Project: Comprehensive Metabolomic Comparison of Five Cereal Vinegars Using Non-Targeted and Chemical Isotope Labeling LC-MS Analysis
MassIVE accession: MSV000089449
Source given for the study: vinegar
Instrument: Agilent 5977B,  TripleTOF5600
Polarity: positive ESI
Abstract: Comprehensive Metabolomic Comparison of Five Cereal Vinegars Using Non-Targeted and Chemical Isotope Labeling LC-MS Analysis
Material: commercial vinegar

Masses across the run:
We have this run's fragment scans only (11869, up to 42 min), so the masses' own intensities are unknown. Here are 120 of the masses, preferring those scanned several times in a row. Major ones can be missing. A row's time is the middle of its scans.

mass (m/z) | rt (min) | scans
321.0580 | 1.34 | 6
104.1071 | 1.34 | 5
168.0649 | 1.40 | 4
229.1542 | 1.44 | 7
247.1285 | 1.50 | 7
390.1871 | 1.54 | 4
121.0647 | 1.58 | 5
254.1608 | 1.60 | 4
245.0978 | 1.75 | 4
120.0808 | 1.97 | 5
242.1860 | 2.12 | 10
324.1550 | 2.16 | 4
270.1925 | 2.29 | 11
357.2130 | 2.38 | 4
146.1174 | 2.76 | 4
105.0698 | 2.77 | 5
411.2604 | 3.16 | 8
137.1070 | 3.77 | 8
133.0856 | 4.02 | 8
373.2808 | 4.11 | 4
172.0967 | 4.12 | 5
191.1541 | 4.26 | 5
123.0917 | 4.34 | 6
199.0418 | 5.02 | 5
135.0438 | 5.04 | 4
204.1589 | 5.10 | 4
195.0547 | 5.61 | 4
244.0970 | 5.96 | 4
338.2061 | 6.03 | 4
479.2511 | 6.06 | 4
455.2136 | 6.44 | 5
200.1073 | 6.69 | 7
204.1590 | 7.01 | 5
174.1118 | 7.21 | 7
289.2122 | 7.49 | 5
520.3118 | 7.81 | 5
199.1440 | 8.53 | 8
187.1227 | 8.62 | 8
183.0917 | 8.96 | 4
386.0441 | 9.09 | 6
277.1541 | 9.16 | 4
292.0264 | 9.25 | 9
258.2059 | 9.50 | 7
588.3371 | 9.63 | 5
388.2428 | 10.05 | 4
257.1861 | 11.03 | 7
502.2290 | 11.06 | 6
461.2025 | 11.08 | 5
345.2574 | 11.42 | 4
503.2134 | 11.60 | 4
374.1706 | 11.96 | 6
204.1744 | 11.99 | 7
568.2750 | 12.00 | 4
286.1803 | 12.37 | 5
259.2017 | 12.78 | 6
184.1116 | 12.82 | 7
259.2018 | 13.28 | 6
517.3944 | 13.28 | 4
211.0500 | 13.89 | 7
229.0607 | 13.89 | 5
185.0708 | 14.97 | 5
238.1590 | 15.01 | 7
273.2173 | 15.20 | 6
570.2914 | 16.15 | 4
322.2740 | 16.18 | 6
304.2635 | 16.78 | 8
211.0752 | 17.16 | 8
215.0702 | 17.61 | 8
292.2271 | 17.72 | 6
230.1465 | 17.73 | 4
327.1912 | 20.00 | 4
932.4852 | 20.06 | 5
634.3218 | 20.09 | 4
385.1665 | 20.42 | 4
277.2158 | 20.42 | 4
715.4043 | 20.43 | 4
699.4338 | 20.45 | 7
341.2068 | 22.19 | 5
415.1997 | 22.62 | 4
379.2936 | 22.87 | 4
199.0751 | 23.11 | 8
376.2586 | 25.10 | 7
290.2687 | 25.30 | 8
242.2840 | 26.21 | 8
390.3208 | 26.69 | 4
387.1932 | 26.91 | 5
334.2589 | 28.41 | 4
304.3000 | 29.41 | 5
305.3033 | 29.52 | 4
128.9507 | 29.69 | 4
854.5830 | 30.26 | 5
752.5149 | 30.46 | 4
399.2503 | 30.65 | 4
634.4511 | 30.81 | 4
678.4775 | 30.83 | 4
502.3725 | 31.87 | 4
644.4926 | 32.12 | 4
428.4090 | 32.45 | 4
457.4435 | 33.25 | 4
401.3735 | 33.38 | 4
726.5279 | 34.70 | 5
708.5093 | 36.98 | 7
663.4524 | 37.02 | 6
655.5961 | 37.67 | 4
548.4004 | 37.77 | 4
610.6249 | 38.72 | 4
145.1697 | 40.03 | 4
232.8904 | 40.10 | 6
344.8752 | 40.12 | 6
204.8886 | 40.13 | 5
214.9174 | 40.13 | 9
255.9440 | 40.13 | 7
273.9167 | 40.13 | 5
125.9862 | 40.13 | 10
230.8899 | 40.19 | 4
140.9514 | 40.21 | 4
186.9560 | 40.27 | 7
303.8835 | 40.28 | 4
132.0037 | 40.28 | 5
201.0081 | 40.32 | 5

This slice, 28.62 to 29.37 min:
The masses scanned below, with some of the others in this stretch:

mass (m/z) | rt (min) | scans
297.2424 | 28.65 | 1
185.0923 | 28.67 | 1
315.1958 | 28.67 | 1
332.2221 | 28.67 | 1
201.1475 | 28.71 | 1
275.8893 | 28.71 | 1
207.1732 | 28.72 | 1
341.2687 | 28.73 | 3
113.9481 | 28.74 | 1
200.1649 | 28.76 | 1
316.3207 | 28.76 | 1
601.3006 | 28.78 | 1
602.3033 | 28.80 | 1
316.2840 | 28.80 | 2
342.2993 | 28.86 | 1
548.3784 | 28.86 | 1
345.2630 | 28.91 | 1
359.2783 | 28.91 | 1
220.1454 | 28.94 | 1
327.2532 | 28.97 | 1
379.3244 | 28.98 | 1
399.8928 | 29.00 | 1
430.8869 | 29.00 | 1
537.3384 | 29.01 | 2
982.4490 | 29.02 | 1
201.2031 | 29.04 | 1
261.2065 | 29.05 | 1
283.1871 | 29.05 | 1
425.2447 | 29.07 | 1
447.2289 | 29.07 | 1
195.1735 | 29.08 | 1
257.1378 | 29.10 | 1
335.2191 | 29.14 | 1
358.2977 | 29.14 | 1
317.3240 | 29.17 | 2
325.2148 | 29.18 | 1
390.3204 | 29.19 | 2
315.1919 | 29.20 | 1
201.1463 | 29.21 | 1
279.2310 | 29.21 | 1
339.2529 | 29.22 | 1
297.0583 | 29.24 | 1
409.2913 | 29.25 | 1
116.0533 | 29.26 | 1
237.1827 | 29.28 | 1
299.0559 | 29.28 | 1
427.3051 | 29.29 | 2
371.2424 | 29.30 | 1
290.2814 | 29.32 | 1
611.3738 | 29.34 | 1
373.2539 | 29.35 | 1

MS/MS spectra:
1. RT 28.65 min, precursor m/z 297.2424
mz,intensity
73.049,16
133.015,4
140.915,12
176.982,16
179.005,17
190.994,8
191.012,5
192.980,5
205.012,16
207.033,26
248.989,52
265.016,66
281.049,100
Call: Likely siloxane background ion.

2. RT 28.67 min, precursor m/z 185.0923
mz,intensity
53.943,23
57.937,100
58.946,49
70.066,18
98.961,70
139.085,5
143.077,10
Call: Likely inorganic or metal-containing ion.

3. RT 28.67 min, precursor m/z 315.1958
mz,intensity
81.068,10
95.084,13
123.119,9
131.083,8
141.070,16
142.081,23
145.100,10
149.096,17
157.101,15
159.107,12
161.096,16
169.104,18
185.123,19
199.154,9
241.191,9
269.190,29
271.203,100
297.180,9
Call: Composition C20H27O3+; not identified further.

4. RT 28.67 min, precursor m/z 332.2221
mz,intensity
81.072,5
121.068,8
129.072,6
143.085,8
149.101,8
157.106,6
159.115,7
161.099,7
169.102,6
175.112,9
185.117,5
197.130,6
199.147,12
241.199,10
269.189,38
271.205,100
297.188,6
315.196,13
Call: Composition C20H30NO3+; not identified further.
Annotated peaks:
- 315.196 C20H27O3+ loss of NH3
- 271.205 C19H27O+ loss of CH3NO2
- 269.189 C19H25O+ loss of CH5NO2
- 199.147 C15H19+ loss of C5H11NO3
- 185.117 C10H17O3+ loss of C10H13N
- 175.112 C12H15O+ loss of C8H15NO2
- 169.102 C13H13+ loss of C7H17NO3
- 143.085 C11H11+ loss of C9H19NO3

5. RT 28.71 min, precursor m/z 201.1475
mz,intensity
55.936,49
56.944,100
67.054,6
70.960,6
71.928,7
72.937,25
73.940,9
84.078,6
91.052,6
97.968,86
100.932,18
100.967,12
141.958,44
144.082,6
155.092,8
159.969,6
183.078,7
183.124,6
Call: Likely inorganic or metal-containing ion.

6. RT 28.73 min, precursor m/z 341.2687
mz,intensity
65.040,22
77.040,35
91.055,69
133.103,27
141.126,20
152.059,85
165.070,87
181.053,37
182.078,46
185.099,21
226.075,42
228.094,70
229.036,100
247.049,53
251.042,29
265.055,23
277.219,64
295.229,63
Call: Losses from the precursor: C2H6O to 295.229. Small ions: 91.055 C7H7+. Possible markers: 91.055 (benzyl or tropylium).

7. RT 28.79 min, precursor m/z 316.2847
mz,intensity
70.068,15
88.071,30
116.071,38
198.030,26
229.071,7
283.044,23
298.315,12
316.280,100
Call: Composition C18H38NO3+; not identified further.

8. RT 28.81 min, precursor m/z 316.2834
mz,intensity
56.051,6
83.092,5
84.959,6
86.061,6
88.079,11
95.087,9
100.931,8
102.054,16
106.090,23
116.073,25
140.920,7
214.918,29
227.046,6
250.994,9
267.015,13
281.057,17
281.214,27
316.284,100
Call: Tentative composition C18H38NO3+. A better scan would help confirm this.

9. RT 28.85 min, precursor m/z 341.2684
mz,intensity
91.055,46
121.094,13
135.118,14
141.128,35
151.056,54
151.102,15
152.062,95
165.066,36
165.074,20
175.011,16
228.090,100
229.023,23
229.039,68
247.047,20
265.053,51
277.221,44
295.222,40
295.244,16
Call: Small ions: 135.118 C10H15+, 91.055 C7H7+. Possible markers: 91.055 (benzyl or tropylium).

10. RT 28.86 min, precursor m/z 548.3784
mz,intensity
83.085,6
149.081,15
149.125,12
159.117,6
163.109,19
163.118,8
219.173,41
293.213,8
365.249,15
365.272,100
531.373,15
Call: Small ions: 159.117 C12H15+, 83.085 C6H11+.

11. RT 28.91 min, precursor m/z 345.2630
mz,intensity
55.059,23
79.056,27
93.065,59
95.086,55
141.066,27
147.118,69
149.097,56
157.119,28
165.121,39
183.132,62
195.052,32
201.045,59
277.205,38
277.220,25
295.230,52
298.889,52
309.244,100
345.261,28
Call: Tentative composition C19H37O5+.

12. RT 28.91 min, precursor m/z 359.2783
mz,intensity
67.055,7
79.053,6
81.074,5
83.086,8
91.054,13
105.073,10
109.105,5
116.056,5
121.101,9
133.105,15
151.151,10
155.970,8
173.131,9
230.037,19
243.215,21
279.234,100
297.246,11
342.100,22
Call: Tentative composition C20H39O5+.
Annotated peaks:
- 279.234 C18H31O2+
- 173.131 C13H17+
- 121.101 C9H13+
- 91.054 C7H7+
- 83.086 C6H11+
- 79.053 C6H7+
- 67.055 C5H7+

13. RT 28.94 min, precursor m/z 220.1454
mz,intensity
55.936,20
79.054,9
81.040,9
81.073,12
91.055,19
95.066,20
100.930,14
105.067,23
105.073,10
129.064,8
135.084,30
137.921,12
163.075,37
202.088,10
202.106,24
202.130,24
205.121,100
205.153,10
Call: Small ions: 91.055 C7H7+. Possible markers: 91.055 (benzyl or tropylium).

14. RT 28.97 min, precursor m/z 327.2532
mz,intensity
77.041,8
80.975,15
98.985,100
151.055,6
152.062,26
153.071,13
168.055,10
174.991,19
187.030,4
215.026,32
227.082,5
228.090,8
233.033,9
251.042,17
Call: Tentative composition C19H35O4+. This ion alone may not settle the call. Some main peaks are unassigned, so the spectrum may be mixed.

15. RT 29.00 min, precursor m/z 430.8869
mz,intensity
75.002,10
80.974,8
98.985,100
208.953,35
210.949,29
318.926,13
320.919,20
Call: Likely inorganic or metal-containing ion.

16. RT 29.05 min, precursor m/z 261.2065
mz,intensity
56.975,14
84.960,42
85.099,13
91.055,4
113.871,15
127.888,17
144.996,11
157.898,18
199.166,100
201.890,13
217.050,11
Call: Tentative composition C14H29O4+. A better scan would help confirm this. Some main peaks are unassigned, so the spectrum may be mixed.

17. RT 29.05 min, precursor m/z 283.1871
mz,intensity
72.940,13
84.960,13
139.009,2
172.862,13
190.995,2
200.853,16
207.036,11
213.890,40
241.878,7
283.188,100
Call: Tentative composition C14H28NaO4+. This ion alone may not settle the call.

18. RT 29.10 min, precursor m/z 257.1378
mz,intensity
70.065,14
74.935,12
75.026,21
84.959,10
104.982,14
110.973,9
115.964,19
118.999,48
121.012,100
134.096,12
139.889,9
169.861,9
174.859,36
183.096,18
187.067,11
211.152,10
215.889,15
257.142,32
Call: Small ions: 134.096 C9H12N+, 70.065 C4H8N+.

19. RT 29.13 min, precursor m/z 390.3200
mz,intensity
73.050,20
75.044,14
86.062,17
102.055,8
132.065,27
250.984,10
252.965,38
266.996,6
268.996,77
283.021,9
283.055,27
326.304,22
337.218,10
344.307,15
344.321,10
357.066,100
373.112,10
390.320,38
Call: Losses from the precursor: CH2O2 + H2O to 326.304. Small ions: 132.065 C5H10NO3+, 102.055 C4H8NO2+, 75.044 C3H7O2+.

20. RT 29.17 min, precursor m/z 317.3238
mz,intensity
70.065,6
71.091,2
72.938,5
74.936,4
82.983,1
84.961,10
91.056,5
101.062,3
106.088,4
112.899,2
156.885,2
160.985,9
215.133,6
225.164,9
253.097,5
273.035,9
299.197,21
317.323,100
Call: Small ions: 70.065 C4H8N+. Possible markers: 70.065 (proline immonium).

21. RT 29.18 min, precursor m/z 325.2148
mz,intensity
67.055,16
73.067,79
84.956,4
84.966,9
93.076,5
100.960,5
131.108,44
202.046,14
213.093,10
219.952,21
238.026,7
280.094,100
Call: Small ions: 131.108 C7H15O2+, 67.055 C5H7+.

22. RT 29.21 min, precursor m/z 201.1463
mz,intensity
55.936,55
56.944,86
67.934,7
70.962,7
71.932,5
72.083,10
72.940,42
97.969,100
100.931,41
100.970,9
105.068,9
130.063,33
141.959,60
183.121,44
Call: Likely inorganic or metal-containing ion.

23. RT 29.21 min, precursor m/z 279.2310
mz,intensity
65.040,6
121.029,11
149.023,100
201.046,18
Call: Tentative composition C18H31O2+. The call may need more than this one scan. Some main peaks are unassigned, so the spectrum may be mixed.

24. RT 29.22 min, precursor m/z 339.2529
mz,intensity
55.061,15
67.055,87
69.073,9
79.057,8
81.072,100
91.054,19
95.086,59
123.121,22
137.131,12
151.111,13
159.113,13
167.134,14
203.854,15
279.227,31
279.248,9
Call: Composition C20H35O4+; not identified further.

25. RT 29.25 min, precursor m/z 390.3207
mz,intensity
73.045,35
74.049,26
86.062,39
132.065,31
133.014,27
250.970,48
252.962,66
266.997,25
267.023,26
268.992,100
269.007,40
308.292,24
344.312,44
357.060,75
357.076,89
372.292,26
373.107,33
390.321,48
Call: Small ions: 132.065 C5H10NO3+.

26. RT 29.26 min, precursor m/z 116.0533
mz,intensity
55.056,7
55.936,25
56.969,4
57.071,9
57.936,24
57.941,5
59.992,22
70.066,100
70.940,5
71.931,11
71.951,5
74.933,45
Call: Small ions: 70.066 C4H8N+, 57.071 C4H9+. Possible markers: 70.066 (proline immonium).

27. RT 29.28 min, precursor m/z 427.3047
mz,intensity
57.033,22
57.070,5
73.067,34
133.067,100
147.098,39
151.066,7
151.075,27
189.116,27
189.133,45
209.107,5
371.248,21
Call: Small ions: 57.070 C4H9+, 57.033 C3H5O+.

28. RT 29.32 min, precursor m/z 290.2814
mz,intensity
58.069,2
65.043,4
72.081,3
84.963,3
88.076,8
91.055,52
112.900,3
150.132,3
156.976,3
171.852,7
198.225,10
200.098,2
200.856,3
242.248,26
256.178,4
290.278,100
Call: Small ions: 88.076 C4H10NO+, 72.081 C4H10N+.

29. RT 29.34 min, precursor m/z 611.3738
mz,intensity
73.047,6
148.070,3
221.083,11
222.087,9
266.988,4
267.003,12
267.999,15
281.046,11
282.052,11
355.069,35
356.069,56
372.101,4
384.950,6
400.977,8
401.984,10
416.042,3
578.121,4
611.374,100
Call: Likely siloxane background ion.

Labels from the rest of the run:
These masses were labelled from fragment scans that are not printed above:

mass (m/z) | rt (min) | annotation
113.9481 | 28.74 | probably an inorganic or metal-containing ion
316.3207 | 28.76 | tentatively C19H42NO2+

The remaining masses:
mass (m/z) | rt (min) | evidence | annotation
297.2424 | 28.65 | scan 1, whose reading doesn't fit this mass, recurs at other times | unlabelled (perhaps background, or a peak's tail)
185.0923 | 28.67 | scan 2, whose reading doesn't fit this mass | unlabelled
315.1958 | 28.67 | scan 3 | probably C20H27O3+
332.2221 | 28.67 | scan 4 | C20H30NO3+
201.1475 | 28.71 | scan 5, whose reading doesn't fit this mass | unlabelled
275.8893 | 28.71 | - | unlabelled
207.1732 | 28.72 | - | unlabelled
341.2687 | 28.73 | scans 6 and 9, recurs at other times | unlabelled (perhaps background, or a peak's tail)
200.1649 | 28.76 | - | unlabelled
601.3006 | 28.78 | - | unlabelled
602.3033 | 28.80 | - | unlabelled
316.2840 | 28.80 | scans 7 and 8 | probably C18H38NO3+
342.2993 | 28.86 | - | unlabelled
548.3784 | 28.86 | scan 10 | unlabelled
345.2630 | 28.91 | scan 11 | tentatively C19H37O5+
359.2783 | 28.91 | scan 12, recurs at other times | tentatively C20H39O5+ (perhaps background, or a peak's tail)
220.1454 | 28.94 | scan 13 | unlabelled
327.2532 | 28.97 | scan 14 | tentatively C19H35O4+ (the spectrum may be mixed)
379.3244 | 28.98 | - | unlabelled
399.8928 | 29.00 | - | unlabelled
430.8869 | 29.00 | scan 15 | probably an inorganic or metal-containing ion
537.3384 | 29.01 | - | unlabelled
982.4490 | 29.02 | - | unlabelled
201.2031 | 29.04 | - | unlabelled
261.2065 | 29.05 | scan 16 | tentatively C14H29O4+ (the spectrum may be mixed)
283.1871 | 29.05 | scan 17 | tentatively C14H28NaO4+
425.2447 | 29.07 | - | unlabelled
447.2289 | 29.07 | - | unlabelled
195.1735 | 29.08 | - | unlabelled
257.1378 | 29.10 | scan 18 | unlabelled
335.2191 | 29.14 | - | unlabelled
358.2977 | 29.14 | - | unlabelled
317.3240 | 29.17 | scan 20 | unlabelled
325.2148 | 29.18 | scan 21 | unlabelled
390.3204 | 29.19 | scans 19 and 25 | unlabelled
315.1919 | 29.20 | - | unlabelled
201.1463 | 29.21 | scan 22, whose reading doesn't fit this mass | unlabelled
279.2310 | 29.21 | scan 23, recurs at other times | tentatively C18H31O2+ (the spectrum may be mixed) (perhaps background, or a peak's tail)
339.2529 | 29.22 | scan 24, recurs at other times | probably C20H35O4+ (perhaps background, or a peak's tail)
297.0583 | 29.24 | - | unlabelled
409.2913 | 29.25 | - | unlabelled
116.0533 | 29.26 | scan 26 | unlabelled
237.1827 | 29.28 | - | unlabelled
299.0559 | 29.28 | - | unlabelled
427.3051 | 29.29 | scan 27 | unlabelled
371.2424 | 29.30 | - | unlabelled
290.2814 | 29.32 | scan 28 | unlabelled
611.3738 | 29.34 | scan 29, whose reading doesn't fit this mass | unlabelled
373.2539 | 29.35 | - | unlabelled